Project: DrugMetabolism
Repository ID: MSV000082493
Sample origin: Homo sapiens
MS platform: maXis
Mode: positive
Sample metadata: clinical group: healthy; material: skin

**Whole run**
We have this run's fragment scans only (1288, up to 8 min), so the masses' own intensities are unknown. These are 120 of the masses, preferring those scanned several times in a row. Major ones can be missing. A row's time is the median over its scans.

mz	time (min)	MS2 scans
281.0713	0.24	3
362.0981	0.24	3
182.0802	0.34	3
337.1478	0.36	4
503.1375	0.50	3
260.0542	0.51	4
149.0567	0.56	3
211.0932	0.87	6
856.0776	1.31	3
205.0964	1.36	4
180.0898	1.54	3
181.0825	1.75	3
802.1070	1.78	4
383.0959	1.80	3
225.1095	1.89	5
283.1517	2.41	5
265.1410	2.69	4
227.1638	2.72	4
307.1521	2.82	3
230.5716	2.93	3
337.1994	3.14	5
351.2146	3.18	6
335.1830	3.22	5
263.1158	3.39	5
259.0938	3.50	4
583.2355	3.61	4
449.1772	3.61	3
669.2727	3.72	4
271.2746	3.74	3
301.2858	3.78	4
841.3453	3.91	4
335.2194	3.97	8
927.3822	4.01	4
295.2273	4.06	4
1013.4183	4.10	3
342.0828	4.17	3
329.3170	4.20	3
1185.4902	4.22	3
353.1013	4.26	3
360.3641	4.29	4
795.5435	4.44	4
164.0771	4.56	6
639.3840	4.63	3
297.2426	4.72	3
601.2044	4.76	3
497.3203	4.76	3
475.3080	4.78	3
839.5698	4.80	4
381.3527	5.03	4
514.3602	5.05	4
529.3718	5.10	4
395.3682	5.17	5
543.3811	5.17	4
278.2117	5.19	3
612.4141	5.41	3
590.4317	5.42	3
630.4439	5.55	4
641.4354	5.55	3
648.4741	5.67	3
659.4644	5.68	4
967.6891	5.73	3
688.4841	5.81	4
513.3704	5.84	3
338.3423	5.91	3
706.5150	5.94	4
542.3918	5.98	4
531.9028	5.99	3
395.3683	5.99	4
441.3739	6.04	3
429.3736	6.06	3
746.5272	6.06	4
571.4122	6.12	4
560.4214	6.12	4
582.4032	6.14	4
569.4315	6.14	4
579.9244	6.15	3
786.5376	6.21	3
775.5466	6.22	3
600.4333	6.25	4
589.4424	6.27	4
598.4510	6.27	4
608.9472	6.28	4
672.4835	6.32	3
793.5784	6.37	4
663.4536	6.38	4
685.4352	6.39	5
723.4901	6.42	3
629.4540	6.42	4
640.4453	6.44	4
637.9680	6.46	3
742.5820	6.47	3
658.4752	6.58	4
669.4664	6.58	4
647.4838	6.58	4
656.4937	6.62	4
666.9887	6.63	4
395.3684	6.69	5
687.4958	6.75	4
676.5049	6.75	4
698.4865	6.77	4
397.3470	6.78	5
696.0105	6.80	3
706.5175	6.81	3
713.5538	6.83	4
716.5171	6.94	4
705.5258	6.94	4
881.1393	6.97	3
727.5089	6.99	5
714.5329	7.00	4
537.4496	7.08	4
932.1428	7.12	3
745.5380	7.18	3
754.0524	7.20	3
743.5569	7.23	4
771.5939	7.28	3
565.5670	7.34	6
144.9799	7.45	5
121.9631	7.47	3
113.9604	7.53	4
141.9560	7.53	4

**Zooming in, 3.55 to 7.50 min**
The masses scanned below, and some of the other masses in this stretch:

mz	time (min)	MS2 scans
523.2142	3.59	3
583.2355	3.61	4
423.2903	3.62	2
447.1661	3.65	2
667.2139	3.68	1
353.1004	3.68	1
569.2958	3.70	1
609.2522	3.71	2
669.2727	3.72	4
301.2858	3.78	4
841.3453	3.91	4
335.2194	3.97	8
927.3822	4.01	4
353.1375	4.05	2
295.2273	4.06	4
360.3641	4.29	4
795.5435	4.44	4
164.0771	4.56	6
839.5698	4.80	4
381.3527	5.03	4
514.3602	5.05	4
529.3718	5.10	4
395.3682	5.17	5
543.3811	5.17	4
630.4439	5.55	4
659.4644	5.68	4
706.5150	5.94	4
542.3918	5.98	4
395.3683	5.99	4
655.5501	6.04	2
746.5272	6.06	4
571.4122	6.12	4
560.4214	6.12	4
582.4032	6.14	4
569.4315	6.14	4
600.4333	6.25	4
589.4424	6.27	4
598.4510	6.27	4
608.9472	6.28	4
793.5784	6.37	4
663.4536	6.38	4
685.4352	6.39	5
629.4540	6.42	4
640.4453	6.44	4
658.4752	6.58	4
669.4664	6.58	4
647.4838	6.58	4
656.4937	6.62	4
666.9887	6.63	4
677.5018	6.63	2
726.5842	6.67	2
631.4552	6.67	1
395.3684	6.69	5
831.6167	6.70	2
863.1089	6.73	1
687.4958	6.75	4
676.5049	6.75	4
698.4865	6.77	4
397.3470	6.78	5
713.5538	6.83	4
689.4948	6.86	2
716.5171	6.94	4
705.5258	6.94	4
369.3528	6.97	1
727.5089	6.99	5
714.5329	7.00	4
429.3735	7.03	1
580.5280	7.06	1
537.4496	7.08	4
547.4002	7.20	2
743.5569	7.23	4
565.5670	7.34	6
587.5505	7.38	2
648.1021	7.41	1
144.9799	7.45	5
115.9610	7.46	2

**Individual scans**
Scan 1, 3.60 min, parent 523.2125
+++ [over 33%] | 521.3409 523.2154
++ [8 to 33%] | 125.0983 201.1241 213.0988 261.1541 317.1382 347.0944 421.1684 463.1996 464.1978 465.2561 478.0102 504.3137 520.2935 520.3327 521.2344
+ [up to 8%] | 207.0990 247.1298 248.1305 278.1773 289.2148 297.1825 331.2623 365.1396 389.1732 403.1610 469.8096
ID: Tentative composition C24H36NaO11+. A better scan would help confirm this.

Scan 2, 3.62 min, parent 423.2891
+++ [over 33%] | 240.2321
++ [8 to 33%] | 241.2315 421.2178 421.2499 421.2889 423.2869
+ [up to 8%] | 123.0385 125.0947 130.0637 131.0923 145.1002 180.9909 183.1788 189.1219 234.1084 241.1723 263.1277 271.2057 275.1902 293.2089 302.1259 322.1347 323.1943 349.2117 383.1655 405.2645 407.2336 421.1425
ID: Likely CCCCCCCCCCCC(=O)NCCC[N+](C)(C)CC(O)CS(=O)(=O)[O-] or a close isomer (C20H42N2O5S, [M+H]+).
Assigned peaks: 125.0947 C8H13O+ | 240.2321 C15H30NO+ loss of C5H13NO4S | 423.2869 C20H43N2O5S+ (precursor)

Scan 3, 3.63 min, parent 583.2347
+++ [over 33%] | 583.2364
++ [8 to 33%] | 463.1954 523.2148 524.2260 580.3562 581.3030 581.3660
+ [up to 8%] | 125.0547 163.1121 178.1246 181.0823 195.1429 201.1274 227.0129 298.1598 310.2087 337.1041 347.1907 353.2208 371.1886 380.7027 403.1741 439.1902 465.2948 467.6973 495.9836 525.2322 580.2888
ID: Tentative composition C26H40NaO13+. A better scan would help confirm this.
Assigned peaks: 163.1121 C11H15O+ | 181.0823 C8H14NaO3+ | 201.1274 C14H17O+ | 371.1886 C15H31O10+ | 403.1741 C20H28NaO7+ loss of C6H12O6 | 583.2364 C26H40NaO13+ (precursor)

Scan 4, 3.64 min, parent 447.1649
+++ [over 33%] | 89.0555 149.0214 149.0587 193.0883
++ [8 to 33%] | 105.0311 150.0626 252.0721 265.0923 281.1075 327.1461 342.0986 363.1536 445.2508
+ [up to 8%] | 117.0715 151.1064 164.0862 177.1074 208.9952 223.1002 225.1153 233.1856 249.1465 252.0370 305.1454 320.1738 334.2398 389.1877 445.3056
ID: Likely formula C23H26O9 ([M+H]+, ion C23H27O9+). A better scan would help confirm this.
Assigned peaks: 149.0214 C8H5O3+ | 149.0587 C9H9O2+ | 249.1465 C15H21O3+ loss of C8H6O6 | 265.0923 C10H17O8+ loss of C13H10O
Chance of each structure for C23H26O9 [M+H]+: O=C(OCCOCCOC(=O)c1ccccc1C(=O)OCCOCCO)c1ccccc1 (in silico): 0.12 | none of these: 0.88

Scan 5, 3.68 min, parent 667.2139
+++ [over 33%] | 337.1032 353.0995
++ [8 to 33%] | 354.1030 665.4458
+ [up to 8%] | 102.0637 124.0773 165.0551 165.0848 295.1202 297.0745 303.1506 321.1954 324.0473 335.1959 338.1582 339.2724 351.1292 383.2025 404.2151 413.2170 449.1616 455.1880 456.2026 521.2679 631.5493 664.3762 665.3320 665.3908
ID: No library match. No formula scored well.

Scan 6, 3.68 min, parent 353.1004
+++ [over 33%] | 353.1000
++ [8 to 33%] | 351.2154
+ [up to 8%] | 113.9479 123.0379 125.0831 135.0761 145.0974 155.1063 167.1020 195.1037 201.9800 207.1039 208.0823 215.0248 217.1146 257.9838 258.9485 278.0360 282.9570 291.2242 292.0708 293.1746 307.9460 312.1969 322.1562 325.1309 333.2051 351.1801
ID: Tentative composition C18H18NaO6+. This ion alone may not settle the call.

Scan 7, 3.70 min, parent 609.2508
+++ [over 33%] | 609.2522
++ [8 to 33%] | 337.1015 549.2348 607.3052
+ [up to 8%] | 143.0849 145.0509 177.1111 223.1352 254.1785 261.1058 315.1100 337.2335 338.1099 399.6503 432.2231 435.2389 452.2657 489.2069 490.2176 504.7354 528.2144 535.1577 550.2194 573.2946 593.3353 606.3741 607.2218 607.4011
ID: Tentative composition C28H42NaO13+. A better scan would help confirm this.

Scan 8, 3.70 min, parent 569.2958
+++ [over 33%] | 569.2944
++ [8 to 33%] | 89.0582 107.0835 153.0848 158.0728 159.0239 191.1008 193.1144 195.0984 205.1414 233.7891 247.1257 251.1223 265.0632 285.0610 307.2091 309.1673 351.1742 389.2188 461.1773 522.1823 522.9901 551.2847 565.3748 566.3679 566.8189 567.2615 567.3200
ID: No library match. No formula scored well. Precursor loses H2O to 551.2847. Fragments with one fitting formula: 89.0582 C4H9O2+. Commonly read as 89.0582 (polyethylene glycol unit), though other structures fit.

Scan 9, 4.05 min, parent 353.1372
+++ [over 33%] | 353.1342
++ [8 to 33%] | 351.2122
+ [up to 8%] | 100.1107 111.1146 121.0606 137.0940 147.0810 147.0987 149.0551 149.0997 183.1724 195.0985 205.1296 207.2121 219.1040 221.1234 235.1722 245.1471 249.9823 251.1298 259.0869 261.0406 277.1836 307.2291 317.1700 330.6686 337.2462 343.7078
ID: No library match. No formula scored well. Fragments with one fitting formula: 111.1146 C8H15+, 100.1107 C6H14N+.

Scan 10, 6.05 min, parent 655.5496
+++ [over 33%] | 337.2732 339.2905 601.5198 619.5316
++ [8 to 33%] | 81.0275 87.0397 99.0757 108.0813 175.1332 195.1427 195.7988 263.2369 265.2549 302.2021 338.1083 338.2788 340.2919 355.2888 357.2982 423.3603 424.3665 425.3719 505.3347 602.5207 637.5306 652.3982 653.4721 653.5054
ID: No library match. No formula scored well. Precursor loses 3 H2O to 601.5198. Fragments with one fitting formula: 108.0813 C7H10N+.

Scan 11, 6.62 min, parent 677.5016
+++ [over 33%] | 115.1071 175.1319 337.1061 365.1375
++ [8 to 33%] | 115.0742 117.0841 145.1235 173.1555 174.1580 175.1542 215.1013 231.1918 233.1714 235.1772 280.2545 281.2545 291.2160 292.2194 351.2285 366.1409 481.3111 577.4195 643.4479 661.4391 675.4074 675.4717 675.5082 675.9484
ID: Tentative composition C37H70N2NaO7+. A better scan would help confirm this.

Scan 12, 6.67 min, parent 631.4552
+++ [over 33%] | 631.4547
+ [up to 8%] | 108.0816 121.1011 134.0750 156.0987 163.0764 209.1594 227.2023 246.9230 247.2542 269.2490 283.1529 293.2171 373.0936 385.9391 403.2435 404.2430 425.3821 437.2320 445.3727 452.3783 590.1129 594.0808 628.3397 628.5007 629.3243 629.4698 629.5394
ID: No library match. No formula scored well. Fragments with one fitting formula: 121.1011 C9H13+, 108.0816 C7H10N+.

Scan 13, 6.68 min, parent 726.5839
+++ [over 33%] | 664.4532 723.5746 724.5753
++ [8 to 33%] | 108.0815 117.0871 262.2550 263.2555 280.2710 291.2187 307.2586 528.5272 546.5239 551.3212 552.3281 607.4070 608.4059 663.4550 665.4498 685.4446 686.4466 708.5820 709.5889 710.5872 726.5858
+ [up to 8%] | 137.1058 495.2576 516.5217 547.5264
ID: Tentative composition C42H80NO8+. Much of the strong signal is not assigned to this ion.

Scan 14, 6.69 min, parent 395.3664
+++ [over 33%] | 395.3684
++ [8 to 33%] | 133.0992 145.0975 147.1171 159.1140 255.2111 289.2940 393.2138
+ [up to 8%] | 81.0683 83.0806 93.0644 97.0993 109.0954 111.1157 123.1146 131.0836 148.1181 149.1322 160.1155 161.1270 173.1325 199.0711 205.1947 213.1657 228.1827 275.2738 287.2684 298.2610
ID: Tentative composition C29H47+.

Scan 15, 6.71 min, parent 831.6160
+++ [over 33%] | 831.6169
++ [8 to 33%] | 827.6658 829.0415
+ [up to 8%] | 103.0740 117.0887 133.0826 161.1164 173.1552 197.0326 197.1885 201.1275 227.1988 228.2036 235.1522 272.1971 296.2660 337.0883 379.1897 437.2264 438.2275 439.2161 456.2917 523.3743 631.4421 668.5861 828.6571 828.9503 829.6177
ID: Tentative composition C48H88KO8+. This ion alone may not settle the call.

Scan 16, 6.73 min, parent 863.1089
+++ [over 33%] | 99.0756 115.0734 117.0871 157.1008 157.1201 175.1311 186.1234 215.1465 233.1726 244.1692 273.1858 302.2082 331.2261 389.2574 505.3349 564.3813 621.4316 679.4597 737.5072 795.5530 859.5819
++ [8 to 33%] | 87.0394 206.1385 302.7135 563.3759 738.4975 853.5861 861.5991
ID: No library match. No formula scored well. Fragments with one fitting formula: 157.1008 C12H13+.

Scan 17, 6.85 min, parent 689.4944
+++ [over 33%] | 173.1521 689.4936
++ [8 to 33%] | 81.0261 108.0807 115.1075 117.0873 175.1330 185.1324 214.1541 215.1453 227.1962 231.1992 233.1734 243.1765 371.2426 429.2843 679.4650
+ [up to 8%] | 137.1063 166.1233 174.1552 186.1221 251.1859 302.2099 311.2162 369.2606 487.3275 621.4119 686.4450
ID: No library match. No formula scored well. Fragments with one fitting formula: 166.1233 C10H16NO+, 108.0807 C7H10N+.

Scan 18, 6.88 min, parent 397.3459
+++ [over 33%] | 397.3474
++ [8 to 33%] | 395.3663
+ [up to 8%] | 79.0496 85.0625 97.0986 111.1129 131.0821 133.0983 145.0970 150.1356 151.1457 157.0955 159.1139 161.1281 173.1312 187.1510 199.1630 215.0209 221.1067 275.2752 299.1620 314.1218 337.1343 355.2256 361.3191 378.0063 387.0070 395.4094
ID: Ion formula C28H45O+; adduct and structure open. A better scan would help confirm this.

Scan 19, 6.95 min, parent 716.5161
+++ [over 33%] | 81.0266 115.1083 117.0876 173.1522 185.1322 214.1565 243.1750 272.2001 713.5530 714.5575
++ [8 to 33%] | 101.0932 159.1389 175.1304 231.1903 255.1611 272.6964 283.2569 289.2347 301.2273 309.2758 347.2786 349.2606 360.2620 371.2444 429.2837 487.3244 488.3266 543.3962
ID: Tentative composition C35H74NO13+. This spectrum alone may not be enough to confirm it.
Assigned peaks: 159.1389 C9H19O2+ | 173.1522 C10H21O2+ | 175.1304 C9H19O3+ | 185.1322 C14H17+ | 214.1565 C15H20N+ | 243.1750 C17H23O+ | 272.2001 C18H26NO+ | 289.2347 C16H33O4+ | 309.2758 C20H37O2+ | 347.2786 C19H39O5+

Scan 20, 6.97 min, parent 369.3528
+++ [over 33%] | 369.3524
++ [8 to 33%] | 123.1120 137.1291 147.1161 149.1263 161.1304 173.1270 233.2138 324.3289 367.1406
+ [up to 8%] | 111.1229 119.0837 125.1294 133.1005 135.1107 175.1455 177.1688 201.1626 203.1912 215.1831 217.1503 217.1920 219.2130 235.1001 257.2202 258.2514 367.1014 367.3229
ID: Ion formula C27H45+; adduct and structure open. A better scan would help confirm this.

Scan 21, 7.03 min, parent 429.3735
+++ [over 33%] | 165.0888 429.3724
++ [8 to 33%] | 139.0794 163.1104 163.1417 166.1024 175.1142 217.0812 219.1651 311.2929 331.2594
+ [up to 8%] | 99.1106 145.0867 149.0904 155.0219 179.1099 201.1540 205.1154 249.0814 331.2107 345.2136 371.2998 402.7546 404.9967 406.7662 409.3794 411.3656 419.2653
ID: Tentative composition C29H49O2+.

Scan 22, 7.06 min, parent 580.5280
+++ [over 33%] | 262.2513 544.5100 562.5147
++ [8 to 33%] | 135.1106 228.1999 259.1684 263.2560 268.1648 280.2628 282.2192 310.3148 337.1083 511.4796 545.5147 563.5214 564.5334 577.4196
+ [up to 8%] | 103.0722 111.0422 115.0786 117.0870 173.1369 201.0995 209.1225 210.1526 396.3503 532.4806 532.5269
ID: Likely formula C36H69NO4 ([M+H]+, ion C36H70NO4+).
Assigned peaks: 111.0422 C6H7O2+ | 259.1684 C17H23O2+ | 262.2513 C18H32N+ | 280.2628 C18H34NO+ | 282.2192 C20H28N+ | 544.5100 C36H66NO2+ loss of 2 H2O | 562.5147 C36H68NO3+ loss of H2O

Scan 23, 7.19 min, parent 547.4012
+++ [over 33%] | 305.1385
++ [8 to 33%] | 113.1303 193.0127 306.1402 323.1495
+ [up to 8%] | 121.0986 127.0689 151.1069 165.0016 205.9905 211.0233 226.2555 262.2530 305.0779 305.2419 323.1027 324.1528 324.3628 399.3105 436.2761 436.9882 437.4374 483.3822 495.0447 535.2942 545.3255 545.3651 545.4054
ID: Likely formula C33H54O6 ([M+H]+, ion C33H55O6+).
Assigned peaks: 113.1303 C8H17+ | 193.0127 C9H5O5+ | 305.1385 C17H21O5+ | 323.1495 C17H23O6+
Chance of each structure for C33H54O6 [M+H]+: Tris(2-ethylhexyl)trimellitate, CCCCC(CC)COC(=O)c1ccc(C(=O)OCC(CC)CCCC)c(C(=O)OCC(CC)CCCC)c1: 0.27 | trioctyl benzene-1,2,4-tricarboxylate, CCCCCCCCOC(=O)c1ccc(C(=O)OCCCCCCCC)c(C(=O)OCCCCCCCC)c1: 0.19 | tris(6-methylheptyl) benzene-1,2,4-tricarboxylate, CC(C)CCCCCOC(=O)c1ccc(C(=O)OCCCCCC(C)C)c(C(=O)OCCCCCC(C)C)c1: 0.05 | trioctan-2-yl benzene-1,2,4-tricarboxylate, CCCCCCC(C)OC(=O)c1ccc(C(=O)OC(C)CCCCCC)c(C(=O)OC(C)CCCCCC)c1: 0.04 | none of these: 0.45

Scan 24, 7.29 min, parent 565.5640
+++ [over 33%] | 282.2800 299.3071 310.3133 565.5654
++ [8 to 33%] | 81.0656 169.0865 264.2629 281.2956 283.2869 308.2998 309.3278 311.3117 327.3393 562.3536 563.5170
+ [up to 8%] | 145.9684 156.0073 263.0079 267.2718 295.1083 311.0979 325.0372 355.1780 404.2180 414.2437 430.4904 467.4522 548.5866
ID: Ion formula C36H73N2O2+; adduct and structure open. A better scan would help confirm this.

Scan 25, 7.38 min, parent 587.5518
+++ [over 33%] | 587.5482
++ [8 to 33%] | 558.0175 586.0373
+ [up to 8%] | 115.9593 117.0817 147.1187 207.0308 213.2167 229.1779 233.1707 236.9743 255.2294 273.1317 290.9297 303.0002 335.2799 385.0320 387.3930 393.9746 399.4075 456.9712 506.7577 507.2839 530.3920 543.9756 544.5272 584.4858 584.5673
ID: Ion formula C36H72N2NaO2+; adduct and structure open. This ion alone may not settle the call.

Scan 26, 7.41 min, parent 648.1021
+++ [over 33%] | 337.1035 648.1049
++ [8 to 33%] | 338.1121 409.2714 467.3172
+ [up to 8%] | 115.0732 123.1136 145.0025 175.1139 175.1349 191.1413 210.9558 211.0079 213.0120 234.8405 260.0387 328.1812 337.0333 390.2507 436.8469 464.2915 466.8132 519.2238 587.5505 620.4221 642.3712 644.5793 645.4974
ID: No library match. Formula candidates: C23H31NNaO15S2+ 0.12.

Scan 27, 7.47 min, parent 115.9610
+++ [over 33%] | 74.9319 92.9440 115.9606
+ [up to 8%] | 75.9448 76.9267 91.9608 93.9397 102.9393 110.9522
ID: Reads as inorganic or metal-containing ion.

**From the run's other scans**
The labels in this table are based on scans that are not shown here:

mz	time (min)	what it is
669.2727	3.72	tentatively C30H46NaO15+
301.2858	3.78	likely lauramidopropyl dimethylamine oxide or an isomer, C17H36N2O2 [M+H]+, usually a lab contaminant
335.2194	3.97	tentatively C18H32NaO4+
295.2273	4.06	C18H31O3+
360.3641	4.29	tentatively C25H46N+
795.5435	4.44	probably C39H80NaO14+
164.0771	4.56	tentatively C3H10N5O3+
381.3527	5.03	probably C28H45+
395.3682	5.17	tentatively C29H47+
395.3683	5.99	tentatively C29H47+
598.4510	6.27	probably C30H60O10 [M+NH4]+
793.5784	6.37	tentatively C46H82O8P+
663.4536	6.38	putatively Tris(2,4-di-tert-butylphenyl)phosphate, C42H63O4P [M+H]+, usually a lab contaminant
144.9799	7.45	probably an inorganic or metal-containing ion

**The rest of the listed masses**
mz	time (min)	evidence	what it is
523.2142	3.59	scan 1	tentatively C24H36NaO11+
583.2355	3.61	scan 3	tentatively C26H40NaO13+
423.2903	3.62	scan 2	likely CCCCCCCCCCCC(=O)NCCC[N+](C)(C)CC(O)CS(=O)(=O)[O-] or an isomer, C20H42N2O5S [M+H]+, usually a lab contaminant
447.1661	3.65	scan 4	probably C23H26O9 [M+H]+
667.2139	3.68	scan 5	unknown
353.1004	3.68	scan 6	tentatively C18H18NaO6+
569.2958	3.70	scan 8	unknown
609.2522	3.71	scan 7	tentatively C28H42NaO13+
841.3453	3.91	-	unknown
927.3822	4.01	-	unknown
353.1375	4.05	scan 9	unknown
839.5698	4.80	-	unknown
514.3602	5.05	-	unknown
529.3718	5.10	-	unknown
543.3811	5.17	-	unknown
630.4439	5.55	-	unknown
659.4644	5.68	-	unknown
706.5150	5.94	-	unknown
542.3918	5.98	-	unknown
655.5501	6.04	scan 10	unknown
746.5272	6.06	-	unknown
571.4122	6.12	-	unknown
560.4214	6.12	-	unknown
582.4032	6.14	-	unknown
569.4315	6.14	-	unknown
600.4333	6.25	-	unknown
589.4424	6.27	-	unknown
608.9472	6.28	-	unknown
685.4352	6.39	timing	probably [M+Na]+ of the molecule that gives 663.4536 (putatively Tris(2,4-di-tert-butylphenyl)phosphate), usually a lab contaminant
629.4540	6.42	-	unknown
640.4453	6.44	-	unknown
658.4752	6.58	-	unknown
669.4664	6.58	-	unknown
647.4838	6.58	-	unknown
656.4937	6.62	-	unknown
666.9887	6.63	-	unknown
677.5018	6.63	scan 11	tentatively C37H70N2NaO7+
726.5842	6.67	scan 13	tentatively C42H80NO8+ (the spectrum may be mixed)
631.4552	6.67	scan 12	unknown
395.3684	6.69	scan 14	tentatively C29H47+
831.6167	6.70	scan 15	tentatively C48H88KO8+
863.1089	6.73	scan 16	unknown
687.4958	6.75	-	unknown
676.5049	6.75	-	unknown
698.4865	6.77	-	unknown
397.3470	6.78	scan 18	probably C28H45O+
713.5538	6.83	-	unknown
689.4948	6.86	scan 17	unknown
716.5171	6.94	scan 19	tentatively C35H74NO13+
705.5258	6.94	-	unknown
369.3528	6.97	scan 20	probably C27H45+
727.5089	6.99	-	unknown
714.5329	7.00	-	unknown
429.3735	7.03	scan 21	tentatively C29H49O2+
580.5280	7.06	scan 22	probably C36H69NO4 [M+H]+
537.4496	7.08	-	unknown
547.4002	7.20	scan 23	probably C33H54O6 [M+H]+
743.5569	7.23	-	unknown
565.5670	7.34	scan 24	probably C36H73N2O2+
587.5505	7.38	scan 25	probably C36H72N2NaO2+
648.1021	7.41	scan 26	unknown
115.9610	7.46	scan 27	probably an inorganic or metal-containing ion

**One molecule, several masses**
- At 6.38 min, 2 masses probably come from one molecule, putatively Tris(2,4-di-tert-butylphenyl)phosphate (C42H63O4P), usually a lab contaminant: 663.4536 [M+H]+ and 685.4352 [M+Na]+.